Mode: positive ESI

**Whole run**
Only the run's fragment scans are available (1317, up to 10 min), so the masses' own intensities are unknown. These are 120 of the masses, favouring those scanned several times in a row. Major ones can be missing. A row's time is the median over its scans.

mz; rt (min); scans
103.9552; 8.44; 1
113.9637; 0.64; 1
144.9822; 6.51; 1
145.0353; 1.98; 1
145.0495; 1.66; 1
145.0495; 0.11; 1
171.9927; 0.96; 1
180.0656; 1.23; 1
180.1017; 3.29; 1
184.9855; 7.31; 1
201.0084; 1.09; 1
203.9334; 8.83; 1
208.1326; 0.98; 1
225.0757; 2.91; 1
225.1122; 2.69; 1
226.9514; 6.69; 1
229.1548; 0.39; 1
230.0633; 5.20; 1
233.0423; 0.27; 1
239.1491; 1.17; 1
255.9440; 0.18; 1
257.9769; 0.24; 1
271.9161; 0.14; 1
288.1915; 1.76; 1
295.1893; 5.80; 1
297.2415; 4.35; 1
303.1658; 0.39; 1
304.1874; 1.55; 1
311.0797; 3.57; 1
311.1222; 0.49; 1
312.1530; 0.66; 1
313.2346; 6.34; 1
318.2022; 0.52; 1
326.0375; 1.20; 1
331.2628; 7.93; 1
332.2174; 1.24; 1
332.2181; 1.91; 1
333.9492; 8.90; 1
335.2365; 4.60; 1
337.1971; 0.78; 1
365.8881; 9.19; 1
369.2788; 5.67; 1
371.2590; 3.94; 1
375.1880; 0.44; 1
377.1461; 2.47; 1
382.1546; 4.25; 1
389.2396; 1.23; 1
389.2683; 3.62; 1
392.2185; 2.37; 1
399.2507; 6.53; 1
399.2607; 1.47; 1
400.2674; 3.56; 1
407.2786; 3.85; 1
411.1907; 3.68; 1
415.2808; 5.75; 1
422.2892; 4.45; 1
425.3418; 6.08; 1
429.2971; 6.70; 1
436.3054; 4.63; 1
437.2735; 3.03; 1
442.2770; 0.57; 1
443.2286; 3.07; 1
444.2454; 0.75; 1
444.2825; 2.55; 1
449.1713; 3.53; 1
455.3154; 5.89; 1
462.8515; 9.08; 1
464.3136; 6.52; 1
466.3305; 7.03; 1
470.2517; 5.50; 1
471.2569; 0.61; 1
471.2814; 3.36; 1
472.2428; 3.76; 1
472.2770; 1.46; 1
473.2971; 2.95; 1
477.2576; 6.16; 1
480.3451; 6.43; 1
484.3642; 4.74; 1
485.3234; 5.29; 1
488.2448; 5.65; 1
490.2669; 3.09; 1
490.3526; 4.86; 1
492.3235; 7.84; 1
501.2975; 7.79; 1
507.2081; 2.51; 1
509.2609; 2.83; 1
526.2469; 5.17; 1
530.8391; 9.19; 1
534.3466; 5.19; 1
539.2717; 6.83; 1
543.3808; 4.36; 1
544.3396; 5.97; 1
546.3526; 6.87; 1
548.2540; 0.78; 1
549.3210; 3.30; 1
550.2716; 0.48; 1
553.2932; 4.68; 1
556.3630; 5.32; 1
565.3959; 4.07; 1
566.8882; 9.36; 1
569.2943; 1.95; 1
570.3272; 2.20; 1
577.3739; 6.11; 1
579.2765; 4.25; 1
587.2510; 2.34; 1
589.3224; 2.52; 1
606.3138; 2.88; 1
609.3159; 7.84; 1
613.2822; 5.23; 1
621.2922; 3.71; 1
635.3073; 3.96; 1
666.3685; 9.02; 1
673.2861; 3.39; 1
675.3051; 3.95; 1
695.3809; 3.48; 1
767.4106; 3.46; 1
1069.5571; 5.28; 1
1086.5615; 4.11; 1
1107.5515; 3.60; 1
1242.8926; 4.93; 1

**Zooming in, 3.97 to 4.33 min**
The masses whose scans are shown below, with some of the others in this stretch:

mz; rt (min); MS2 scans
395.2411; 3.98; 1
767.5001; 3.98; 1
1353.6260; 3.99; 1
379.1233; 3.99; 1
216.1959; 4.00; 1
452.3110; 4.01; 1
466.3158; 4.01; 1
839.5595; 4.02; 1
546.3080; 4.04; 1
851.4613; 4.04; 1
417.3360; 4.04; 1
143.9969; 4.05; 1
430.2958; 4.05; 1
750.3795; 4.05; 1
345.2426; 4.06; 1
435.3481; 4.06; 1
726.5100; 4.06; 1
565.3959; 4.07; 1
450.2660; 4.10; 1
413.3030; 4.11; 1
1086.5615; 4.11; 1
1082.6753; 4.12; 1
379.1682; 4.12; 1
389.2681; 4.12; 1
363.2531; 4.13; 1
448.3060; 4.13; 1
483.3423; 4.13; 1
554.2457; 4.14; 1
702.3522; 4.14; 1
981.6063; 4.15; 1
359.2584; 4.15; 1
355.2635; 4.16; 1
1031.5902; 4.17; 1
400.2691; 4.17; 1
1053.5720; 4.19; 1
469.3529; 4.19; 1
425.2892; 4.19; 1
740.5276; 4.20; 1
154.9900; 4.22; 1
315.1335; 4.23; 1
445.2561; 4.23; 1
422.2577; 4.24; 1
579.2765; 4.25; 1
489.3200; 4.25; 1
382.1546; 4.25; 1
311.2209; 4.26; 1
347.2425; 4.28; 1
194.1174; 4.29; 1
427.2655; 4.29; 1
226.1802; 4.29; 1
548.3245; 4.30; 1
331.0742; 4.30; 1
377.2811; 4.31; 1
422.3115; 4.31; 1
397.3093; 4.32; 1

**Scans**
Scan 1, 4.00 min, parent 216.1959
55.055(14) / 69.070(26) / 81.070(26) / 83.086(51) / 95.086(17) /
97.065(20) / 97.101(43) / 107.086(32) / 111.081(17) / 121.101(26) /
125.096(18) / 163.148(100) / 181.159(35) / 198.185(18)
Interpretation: Ion formula C12H26NO2+; adduct and structure open.
Peak formulas, by exact mass: 55.055 = C4H7+; 69.070 = C5H9+; 81.070 = C6H9+; 83.086 = C6H11+; 95.086 = C7H11+; 97.065 = C6H9O+; 97.101 = C7H13+; 107.086 = C8H11+; 111.081 = C7H11O+; 121.101 = C9H13+; 163.148 = C12H19+ (loss of 2 H2O + NH3); 181.159 = C12H21O+ (loss of H2O + NH3); 198.185 = C12H24NO+ (loss of H2O)

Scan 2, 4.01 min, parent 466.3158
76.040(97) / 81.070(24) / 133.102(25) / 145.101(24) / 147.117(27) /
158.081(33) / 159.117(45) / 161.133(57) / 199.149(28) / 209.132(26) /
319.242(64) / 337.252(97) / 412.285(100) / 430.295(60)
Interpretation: Putatively glycocholic acid (C26H43NO6, [M+H]+): CC(CCC(=O)NCC(=O)O)C1CCC2C3C(O)CC4CC(O)CCC4(C)C3CC(O)C12C.
Peak formulas, by exact mass: 76.040 = C2H6NO2+; 81.070 = C6H9+; 133.102 = C10H13+; 145.101 = C11H13+; 147.117 = C11H15+; 158.081 = C7H12NO3+; 159.117 = C12H15+; 161.133 = C12H17+; 199.149 = C15H19+; 209.132 = C16H17+; 319.242 = C24H31+; 337.252 = C24H33O+; 412.285 = C26H38NO3+ (loss of 3 H2O); 430.295 = C26H40NO4+ (loss of 2 H2O)

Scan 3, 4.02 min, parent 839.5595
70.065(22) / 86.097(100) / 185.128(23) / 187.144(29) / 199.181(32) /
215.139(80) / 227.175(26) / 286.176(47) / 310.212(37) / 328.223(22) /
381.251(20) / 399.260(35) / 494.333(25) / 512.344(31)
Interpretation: Best ion formula, uncertain: C41H75N8O10+.
Peak formulas, by exact mass: 70.065 = C4H8N+; 86.097 = C5H12N+; 185.128 = C9H17N2O2+; 187.144 = C9H19N2O2+; 199.181 = C11H23N2O+; 215.139 = C10H19N2O3+; 227.175 = C12H23N2O2+; 286.176 = C13H24N3O4+

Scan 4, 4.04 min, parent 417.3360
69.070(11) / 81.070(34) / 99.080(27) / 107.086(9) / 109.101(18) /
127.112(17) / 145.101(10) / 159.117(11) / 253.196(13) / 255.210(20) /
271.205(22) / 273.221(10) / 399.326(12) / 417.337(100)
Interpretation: Ion formula C27H45O3+; adduct and structure open. Class: Steroids and steroid derivatives.
Peak formulas, by exact mass: 69.070 = C5H9+; 81.070 = C6H9+; 99.080 = C6H11O+; 107.086 = C8H11+; 109.101 = C8H13+; 127.112 = C8H15O+; 145.101 = C11H13+; 159.117 = C12H15+; 255.210 = C19H27+; 271.205 = C19H27O+; 273.221 = C19H29O+; 399.326 = C27H43O2+ (loss of H2O); 417.337 = C27H45O3+ (precursor)

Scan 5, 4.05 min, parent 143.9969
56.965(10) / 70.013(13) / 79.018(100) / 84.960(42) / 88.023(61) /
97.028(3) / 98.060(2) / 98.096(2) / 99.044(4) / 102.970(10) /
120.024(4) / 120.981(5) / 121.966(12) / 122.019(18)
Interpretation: Likely inorganic or metal-containing ion. A better scan would help confirm this.

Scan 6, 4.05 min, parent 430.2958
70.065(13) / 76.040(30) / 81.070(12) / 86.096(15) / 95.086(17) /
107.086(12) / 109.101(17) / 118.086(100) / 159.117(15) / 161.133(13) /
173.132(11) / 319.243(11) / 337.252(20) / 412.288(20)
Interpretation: Elutes with scan 2, and the two masses fit one molecule, C26H43NO6, as [M+H]+ there and [M+H-2H2O]+ here. The ion is then C26H40NO4+.
Peak formulas, by exact mass: 70.065 = C4H8N+; 76.040 = C2H6NO2+; 81.070 = C6H9+; 86.096 = C5H12N+; 95.086 = C7H11+; 107.086 = C8H11+; 109.101 = C8H13+; 118.086 = C5H12NO2+; 159.117 = C12H15+; 161.133 = C12H17+; 173.132 = C13H17+; 319.243 = C24H31+; 337.252 = C24H33O+ (loss of C2H7NO3)

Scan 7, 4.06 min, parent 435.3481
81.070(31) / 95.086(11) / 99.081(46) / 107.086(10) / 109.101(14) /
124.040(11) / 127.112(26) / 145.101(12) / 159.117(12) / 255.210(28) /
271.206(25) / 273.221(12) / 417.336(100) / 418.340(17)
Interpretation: Likely formula C27H46O4 ([M+H]+, ion C27H47O4+).
Peak formulas, by exact mass: 81.070 = C6H9+; 95.086 = C7H11+; 99.081 = C6H11O+; 107.086 = C8H11+; 109.101 = C8H13+; 127.112 = C8H15O+; 145.101 = C11H13+; 159.117 = C12H15+; 273.221 = C19H29O+; 417.336 = C27H45O3+ (loss of H2O)

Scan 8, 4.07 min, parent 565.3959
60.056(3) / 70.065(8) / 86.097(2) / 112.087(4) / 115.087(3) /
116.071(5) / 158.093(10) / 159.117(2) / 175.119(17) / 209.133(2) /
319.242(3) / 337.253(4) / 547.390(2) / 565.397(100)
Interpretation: C30H52N4O6, seen as [M+H]+. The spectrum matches Arg-CA, CC(CCC(=O)NC(CCCN=C(N)N)C(=O)O)C1CCC2C3C(O)CC4CC(O)CCC4(C)C3CC(O)C12C (MSI level 2).
Peak formulas, by exact mass: 70.065 = C4H8N+; 112.087 = C5H10N3+; 115.087 = C5H11N2O+; 116.071 = C5H10NO2+; 158.093 = C6H12N3O2+; 159.117 = C12H15+; 175.119 = C6H15N4O2+; 209.133 = C16H17+; 565.397 = C30H53N4O6+ (precursor)

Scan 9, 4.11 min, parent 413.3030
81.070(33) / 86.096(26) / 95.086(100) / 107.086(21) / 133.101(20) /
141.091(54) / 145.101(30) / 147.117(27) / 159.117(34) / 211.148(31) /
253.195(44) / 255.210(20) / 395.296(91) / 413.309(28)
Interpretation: The ion is best explained as C27H41O3+.
Peak formulas, by exact mass: 81.070 = C6H9+; 95.086 = C7H11+; 107.086 = C8H11+; 133.101 = C10H13+; 141.091 = C8H13O2+; 145.101 = C11H13+; 147.117 = C11H15+; 159.117 = C12H15+; 211.148 = C16H19+; 253.195 = C19H25+; 255.210 = C19H27+; 395.296 = C27H39O2+ (loss of H2O); 413.309 = C27H41O3+ (precursor)

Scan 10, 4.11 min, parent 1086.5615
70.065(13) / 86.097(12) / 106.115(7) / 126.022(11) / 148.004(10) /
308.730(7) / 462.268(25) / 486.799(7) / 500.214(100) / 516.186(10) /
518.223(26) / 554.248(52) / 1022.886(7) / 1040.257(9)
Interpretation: By mass alone: 86.097 C5H12N+, 70.065 C4H8N+. No formula scored well. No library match.

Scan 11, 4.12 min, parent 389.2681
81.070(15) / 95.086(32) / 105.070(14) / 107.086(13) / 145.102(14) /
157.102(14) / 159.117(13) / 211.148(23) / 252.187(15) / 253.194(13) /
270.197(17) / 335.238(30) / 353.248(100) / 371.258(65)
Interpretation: Ion formula C24H37O4+; adduct and structure open.
Peak formulas, by exact mass: 81.070 = C6H9+; 95.086 = C7H11+; 105.070 = C8H9+; 107.086 = C8H11+; 145.102 = C11H13+; 157.102 = C12H13+; 159.117 = C12H15+; 211.148 = C16H19+; 252.187 = C19H24+•; 253.194 = C19H25+; 270.197 = C19H26O+•; 335.238 = C24H31O+ (loss of 3 H2O); 353.248 = C24H33O2+ (loss of 2 H2O); 371.258 = C24H35O3+ (loss of H2O)

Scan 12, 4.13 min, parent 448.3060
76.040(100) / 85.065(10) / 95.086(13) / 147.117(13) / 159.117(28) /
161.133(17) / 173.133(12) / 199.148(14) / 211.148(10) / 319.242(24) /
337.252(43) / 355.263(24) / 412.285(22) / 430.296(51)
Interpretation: Likely formula C26H41NO5 ([M+H]+, ion C26H42NO5+).
Candidates for C26H41NO5 [M+H]+, with the chance of each: 7-oxo-glycolithocholate, CC(CCC(=O)NCC(=O)O)C1CCC2C3C(=O)CC4CC(O)CCC4(C)C3CCC12C 0.18; CC(CCC(=O)NCC(=O)O)C1CCC2C3CC(=O)C4CC(O)CCC4(C)C3CCC12C (in silico) 0.03; something else 0.79
Peak formulas, by exact mass: 76.040 = C2H6NO2+; 85.065 = C5H9O+; 95.086 = C7H11+; 147.117 = C11H15+; 159.117 = C12H15+; 161.133 = C12H17+; 173.133 = C13H17+; 199.148 = C15H19+; 211.148 = C16H19+; 319.242 = C24H31+; 337.252 = C24H33O+; 355.263 = C24H35O2+ (loss of C2H7NO3); 412.285 = C26H38NO3+ (loss of 2 H2O); 430.296 = C26H40NO4+ (loss of H2O)

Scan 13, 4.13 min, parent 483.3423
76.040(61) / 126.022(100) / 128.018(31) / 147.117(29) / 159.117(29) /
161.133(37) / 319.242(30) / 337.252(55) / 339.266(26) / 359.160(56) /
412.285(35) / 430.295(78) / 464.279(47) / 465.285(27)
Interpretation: Likely formula C26H43NO6 ([M+NH4]+, ion C26H47N2O6+).
Candidates for C26H43NO6 [M+NH4]+, with the chance of each: glycohyocholic acid, CC(CCC(=O)NCC(=O)O)C1CCC2C3C(O)C(O)C4CC(O)CCC4(C)C3CCC12C 0.15; CC(CCC(=O)NCC(=O)O)C1CCC2C3(O)CCC4CC(O)CCC4(C)C3CC(O)C12C 0.07; glycocholic acid, CC(CCC(=O)NCC(=O)O)C1CCC2C3C(O)CC4CC(O)CCC4(C)C3CC(O)C12C 0.06; CC(CCC(=O)NCC(=O)O)C1CCC2C3CC(O)C4CC(O)CCC4(C)C3CC(O)C12C 0.04; something else 0.68
Peak formulas, by exact mass: 76.040 = C2H6NO2+; 147.117 = C11H15+; 159.117 = C12H15+; 161.133 = C12H17+; 319.242 = C24H31+; 337.252 = C24H33O+; 412.285 = C26H38NO3+; 430.295 = C26H40NO4+ (loss of 2 H2O + NH3)

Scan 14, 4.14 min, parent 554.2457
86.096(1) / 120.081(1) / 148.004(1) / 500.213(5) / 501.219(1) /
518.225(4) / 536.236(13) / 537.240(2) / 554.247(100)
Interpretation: Best ion formula, uncertain: C27H37N3NaO8+. Another ion of the same compound would help confirm this.
Peak formulas, by exact mass: 86.096 = C5H12N+; 120.081 = C8H10N+; 536.236 = C27H35N3NaO7+ (loss of H2O); 554.247 = C27H37N3NaO8+ (precursor)

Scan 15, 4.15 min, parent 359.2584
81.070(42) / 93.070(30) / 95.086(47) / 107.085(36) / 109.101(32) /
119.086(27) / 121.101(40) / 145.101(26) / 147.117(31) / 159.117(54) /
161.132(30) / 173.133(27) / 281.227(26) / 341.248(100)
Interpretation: Neutral losses: H2O to 341.248. By mass alone: 173.133 C13H17+, 161.132 C12H17+, 159.117 C12H15+, 147.117 C11H15+, 145.101 C11H13+, 121.101 C9H13+, 119.086 C9H11+, 109.101 C8H13+, 107.085 C8H11+, 95.086 C7H11+, 93.070 C7H9+, 81.070 C6H9+. No formula scored well. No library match.

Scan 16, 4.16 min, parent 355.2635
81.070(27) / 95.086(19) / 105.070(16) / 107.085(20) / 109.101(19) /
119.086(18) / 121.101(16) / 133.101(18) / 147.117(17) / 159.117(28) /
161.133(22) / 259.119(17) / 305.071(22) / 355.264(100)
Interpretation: Best ion formula, uncertain: C24H35O2+. May be an in-source fragment.
Peak formulas, by exact mass: 81.070 = C6H9+; 95.086 = C7H11+; 105.070 = C8H9+; 107.085 = C8H11+; 109.101 = C8H13+; 119.086 = C9H11+; 121.101 = C9H13+; 133.101 = C10H13+; 147.117 = C11H15+; 159.117 = C12H15+; 161.133 = C12H17+; 355.264 = C24H35O2+ (precursor)

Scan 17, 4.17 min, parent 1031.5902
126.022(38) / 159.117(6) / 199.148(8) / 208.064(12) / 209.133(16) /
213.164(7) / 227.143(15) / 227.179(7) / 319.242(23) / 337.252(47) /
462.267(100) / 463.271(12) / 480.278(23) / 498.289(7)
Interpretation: Ion formula C52H91N2O14S2+; adduct and structure open. Class: Steroids and steroid derivatives.
Peak formulas, by exact mass: 126.022 = C2H8NO3S+; 159.117 = C12H15+; 199.148 = C15H19+; 208.064 = C7H14NO4S+; 213.164 = C16H21+; 227.143 = C16H19O+; 227.179 = C17H23+; 462.267 = C26H40NO4S+

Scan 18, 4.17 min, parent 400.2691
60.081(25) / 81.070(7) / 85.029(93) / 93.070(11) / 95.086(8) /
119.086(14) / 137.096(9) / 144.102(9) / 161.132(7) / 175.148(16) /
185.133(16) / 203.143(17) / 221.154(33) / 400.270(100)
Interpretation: [M+H]+ of CAR 14:2;O2, C21H37NO6 (rule-based lipid annotation).
Peak formulas, by exact mass: 60.081 = C3H10N+; 81.070 = C6H9+; 85.029 = C4H5O2+; 93.070 = C7H9+; 95.086 = C7H11+; 119.086 = C9H11+; 137.096 = C9H13O+; 144.102 = C7H14NO2+; 161.132 = C12H17+; 175.148 = C13H19+; 185.133 = C14H17+; 203.143 = C14H19O+; 221.154 = C14H21O2+; 400.270 = C21H38NO6+ (precursor)

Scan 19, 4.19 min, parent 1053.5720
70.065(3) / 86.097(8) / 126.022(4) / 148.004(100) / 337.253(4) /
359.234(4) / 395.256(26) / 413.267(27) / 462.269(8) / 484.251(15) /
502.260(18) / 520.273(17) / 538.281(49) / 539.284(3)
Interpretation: Ion formula C52H90N2NaO14S2+; adduct and structure open.
Peak formulas, by exact mass: 86.097 = C5H12N+

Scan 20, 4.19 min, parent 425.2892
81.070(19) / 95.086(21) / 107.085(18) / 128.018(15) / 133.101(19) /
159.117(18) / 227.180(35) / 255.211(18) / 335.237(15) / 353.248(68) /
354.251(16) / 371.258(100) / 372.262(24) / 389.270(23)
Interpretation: Likely formula C24H40O6 ([M+H]+, ion C24H41O6+).
Candidates for C24H40O6 [M+H]+, with the chance of each: CC(CCC(=O)O)C1CCC2C3C(O)C(O)C4CC(O)CCC4(C)C3CC(O)C12C 0.17; CC(CCC(=O)O)C1(O)CCC2C3C(O)CC4CC(O)CCC4(C)C3CC(O)C21C 0.12; CC(CCC(=O)O)C1C(O)CC2C3C(O)CC4CC(O)CCC4(C)C3CC(O)C21C 0.08; 1beta-Hydroxycholic acid, CC(CCC(=O)O)C1CCC2C3C(O)CC4CC(O)CC(O)C4(C)C3CC(O)C12C 0.08; something else 0.55
Peak formulas, by exact mass: 81.070 = C6H9+; 95.086 = C7H11+; 107.085 = C8H11+; 133.101 = C10H13+; 159.117 = C12H15+; 227.180 = C17H23+; 335.237 = C24H31O+; 353.248 = C24H33O2+; 371.258 = C24H35O3+ (loss of 3 H2O); 389.270 = C24H37O4+ (loss of 2 H2O)

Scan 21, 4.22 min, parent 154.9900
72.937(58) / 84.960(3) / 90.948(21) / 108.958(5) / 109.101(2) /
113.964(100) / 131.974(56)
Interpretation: Likely inorganic or metal-containing ion.

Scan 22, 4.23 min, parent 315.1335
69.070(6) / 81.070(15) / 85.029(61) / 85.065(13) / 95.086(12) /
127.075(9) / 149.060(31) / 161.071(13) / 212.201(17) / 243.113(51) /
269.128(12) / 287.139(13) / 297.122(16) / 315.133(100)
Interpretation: Ion formula C17H19N2O4+; adduct and structure open.
Peak formulas, by exact mass: 69.070 = C5H9+; 81.070 = C6H9+; 85.029 = C4H5O2+; 85.065 = C5H9O+; 95.086 = C7H11+; 127.075 = C7H11O2+; 149.060 = C9H9O2+; 161.071 = C9H9N2O+; 243.113 = C14H15N2O2+ (loss of C3H4O2); 269.128 = C16H17N2O2+ (loss of CH2O2); 287.139 = C16H19N2O3+ (loss of CO); 297.122 = C17H17N2O3+ (loss of H2O); 315.133 = C17H19N2O4+ (precursor)

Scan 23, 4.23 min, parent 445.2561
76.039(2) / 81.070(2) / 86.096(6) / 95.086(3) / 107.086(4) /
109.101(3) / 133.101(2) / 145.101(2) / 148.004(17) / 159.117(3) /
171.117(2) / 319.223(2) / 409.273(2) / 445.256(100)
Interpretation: By mass alone: 171.117 C13H15+, 159.117 C12H15+, 145.101 C11H13+, 133.101 C10H13+, 109.101 C8H13+, 107.086 C8H11+, 95.086 C7H11+, 86.096 C5H12N+, 81.070 C6H9+, 76.039 C2H6NO2+. Often a marker: 86.096 (leucine or isoleucine immonium); isomers are possible. No formula scored well. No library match.

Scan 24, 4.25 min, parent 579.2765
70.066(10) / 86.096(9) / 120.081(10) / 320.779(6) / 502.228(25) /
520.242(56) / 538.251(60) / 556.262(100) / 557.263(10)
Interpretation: By mass alone: 120.081 C8H10N+, 86.096 C5H12N+, 70.066 C4H8N+. No formula scored well. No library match.

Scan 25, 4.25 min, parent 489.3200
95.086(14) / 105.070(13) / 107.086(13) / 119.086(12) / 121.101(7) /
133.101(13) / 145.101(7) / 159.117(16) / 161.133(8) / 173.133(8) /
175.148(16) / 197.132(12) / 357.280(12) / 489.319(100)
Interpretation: Neutral losses: C5H8O4 to 357.280. By mass alone: 173.133 C13H17+, 161.133 C12H17+, 159.117 C12H15+, 145.101 C11H13+, 133.101 C10H13+, 121.101 C9H13+, 119.086 C9H11+, 107.086 C8H11+, 105.070 C8H9+, 95.086 C7H11+. No formula scored well. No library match.

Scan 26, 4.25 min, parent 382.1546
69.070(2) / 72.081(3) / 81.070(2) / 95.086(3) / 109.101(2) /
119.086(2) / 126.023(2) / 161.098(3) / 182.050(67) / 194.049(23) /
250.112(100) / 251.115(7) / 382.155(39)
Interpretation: [M+H]+ of C16H23N5O4S, probably CSc1nc(NCC=C(C)C)c2ncn(C3OC(CO)C(O)C3O)c2n1. Class: Purine nucleosides.
Candidates for C16H23N5O4S [M+H]+, with the chance of each: CSc1nc(NCC=C(C)C)c2ncn(C3OC(CO)C(O)C3O)c2n1 0.74; something else 0.26
Peak formulas, by exact mass: 182.050 = C6H8N5S+; 194.049 = C7H8N5S+; 250.112 = C11H16N5S+; 382.155 = C16H24N5O4S+ (precursor)

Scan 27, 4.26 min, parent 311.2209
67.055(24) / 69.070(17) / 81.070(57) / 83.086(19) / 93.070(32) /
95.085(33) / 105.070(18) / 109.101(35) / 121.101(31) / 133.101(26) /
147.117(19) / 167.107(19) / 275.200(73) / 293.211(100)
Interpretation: Ion formula C18H31O4+; adduct and structure open. Class: Fatty Acyls.
Peak formulas, by exact mass: 67.055 = C5H7+; 69.070 = C5H9+; 81.070 = C6H9+; 83.086 = C6H11+; 93.070 = C7H9+; 95.085 = C7H11+; 105.070 = C8H9+; 109.101 = C8H13+; 121.101 = C9H13+; 133.101 = C10H13+; 147.117 = C11H15+; 167.107 = C10H15O2+; 275.200 = C18H27O2+ (loss of 2 H2O); 293.211 = C18H29O3+ (loss of H2O)

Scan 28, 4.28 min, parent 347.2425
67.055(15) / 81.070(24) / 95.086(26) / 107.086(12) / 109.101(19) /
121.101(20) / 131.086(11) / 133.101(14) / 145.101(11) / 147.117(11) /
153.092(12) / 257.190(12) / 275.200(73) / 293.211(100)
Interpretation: Likely formula C18H34O6 ([M+H]+, ion C18H35O6+).
Peak formulas, by exact mass: 67.055 = C5H7+; 81.070 = C6H9+; 95.086 = C7H11+; 107.086 = C8H11+; 109.101 = C8H13+; 121.101 = C9H13+; 131.086 = C10H11+; 133.101 = C10H13+; 145.101 = C11H13+; 147.117 = C11H15+; 153.092 = C9H13O2+; 257.190 = C18H25O+; 275.200 = C18H27O2+; 293.211 = C18H29O3+ (loss of 3 H2O)

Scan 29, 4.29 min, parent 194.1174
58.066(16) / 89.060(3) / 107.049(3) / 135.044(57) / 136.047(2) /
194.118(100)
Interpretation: Tentatively (4-carboxyphenyl)methyl-trimethylazanium, C[N+](C)(C)Cc1ccc(C(=O)O)cc1 (C11H16NO2, [M]+).
Candidates for C11H16NO2 [M]+, with the chance of each: (4-carboxyphenyl)methyl-trimethylazanium, C[N+](C)(C)Cc1ccc(C(=O)O)cc1 0.58; (3-carboxyphenyl)methyl-trimethylazanium, C[N+](C)(C)Cc1cccc(C(=O)O)c1 0.06; something else 0.36
Peak formulas, by exact mass: 58.066 = C3H8N+; 107.049 = C7H7O+ (loss of C4H9NO); 135.044 = C8H7O2+ (loss of C3H9N); 194.118 = C11H16NO2+ (precursor)

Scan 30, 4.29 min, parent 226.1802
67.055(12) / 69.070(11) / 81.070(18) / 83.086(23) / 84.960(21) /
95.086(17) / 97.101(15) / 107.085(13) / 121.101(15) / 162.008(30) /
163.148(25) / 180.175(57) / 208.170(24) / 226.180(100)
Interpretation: Ion formula C13H24NO2+; adduct and structure open.
Peak formulas, by exact mass: 67.055 = C5H7+; 69.070 = C5H9+; 81.070 = C6H9+; 83.086 = C6H11+; 95.086 = C7H11+; 97.101 = C7H13+; 107.085 = C8H11+; 121.101 = C9H13+; 163.148 = C12H19+ (loss of CH5NO2); 180.175 = C12H22N+ (loss of CH2O2); 208.170 = C13H22NO+ (loss of H2O); 226.180 = C13H24NO2+ (precursor)

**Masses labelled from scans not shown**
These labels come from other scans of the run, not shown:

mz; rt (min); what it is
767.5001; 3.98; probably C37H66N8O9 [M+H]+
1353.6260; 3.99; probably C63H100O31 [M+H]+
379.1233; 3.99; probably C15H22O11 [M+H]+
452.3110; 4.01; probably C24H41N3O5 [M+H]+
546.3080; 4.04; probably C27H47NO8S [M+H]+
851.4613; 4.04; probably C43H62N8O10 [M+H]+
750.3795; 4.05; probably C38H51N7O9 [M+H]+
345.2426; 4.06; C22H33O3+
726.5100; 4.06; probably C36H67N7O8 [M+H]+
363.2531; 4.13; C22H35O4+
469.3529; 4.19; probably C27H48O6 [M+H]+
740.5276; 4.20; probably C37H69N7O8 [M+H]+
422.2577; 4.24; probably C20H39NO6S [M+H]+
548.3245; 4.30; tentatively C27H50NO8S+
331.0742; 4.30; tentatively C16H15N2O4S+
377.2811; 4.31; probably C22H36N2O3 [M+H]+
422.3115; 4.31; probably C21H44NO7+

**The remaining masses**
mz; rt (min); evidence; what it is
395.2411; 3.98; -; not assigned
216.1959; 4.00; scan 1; C12H26NO2+
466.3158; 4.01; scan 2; putatively glycocholic acid, C26H43NO6 [M+H]+
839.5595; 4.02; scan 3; tentatively C41H75N8O10+
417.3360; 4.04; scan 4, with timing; probably [M+H-H2O]+ of the molecule that gives 435.3481 (C27H46O4)
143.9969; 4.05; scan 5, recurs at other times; probably an inorganic or metal-containing ion (perhaps background, or a peak's tail)
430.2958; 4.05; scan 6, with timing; probably [M+H-2H2O]+ of the molecule that gives 466.3158 (putatively glycocholic acid)
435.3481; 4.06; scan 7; probably C27H46O4 [M+H]+
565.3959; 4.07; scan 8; putatively Arg-CA, C30H52N4O6 [M+H]+
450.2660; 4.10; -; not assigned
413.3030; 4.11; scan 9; C27H41O3+
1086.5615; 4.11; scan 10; not assigned
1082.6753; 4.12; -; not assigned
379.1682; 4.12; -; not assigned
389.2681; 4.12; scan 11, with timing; probably [M+H-2H2O]+ of the molecule that gives 425.2892 (C24H40O6)
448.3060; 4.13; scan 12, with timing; probably [M+H-H2O]+ of the molecule that gives 483.3423 (C26H43NO6)
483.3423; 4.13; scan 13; probably C26H43NO6 [M+NH4]+
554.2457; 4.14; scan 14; tentatively C27H37N3NaO8+
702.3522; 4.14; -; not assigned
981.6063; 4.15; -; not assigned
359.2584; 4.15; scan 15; not assigned
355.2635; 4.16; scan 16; tentatively C24H35O2+
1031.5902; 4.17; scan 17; C52H91N2O14S2+
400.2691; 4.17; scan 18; CAR 14:2;O2, C21H37NO6 [M+H]+
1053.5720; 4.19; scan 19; C52H90N2NaO14S2+
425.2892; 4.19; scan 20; probably C24H40O6 [M+H]+
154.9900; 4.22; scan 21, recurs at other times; probably an inorganic or metal-containing ion (perhaps background, or a peak's tail)
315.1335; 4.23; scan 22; C17H19N2O4+
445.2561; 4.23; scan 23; not assigned
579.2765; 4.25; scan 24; not assigned
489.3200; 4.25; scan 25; not assigned
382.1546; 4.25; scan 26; likely CSc1nc(NCC=C(C)C)c2ncn(C3OC(CO)C(O)C3O)c2n1, C16H23N5O4S [M+H]+
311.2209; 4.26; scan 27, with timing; probably [M+H-2H2O]+ of the molecule that gives 347.2425 (C18H34O6)
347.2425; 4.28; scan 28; probably C18H34O6 [M+H]+
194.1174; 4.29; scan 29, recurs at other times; tentatively (4-carboxyphenyl)methyl-trimethylazanium, C11H16NO2 [M]+, usually a lab contaminant (perhaps background, or a peak's tail)
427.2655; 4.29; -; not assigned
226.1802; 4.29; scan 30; C13H24NO2+
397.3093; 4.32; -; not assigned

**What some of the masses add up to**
- At 4.01 min, 2 masses probably come from one molecule, putatively glycocholic acid (C26H43NO6): 466.3158 [M+H]+ and 430.2958 [M+H-2H2O]+.
- At 4.06 min, 2 masses probably come from one molecule, C27H46O4: 435.3481 [M+H]+ and 417.3360 [M+H-H2O]+.
- At 4.13 min, 2 masses probably come from one molecule, C26H43NO6: 483.3423 [M+NH4]+ and 448.3060 [M+H-H2O]+.
- At 4.19 min, 2 masses probably come from one molecule, C24H40O6: 425.2892 [M+H]+ and 389.2681 [M+H-2H2O]+.
- At 4.28 min, 2 masses probably come from one molecule, C18H34O6: 347.2425 [M+H]+ and 311.2209 [M+H-2H2O]+.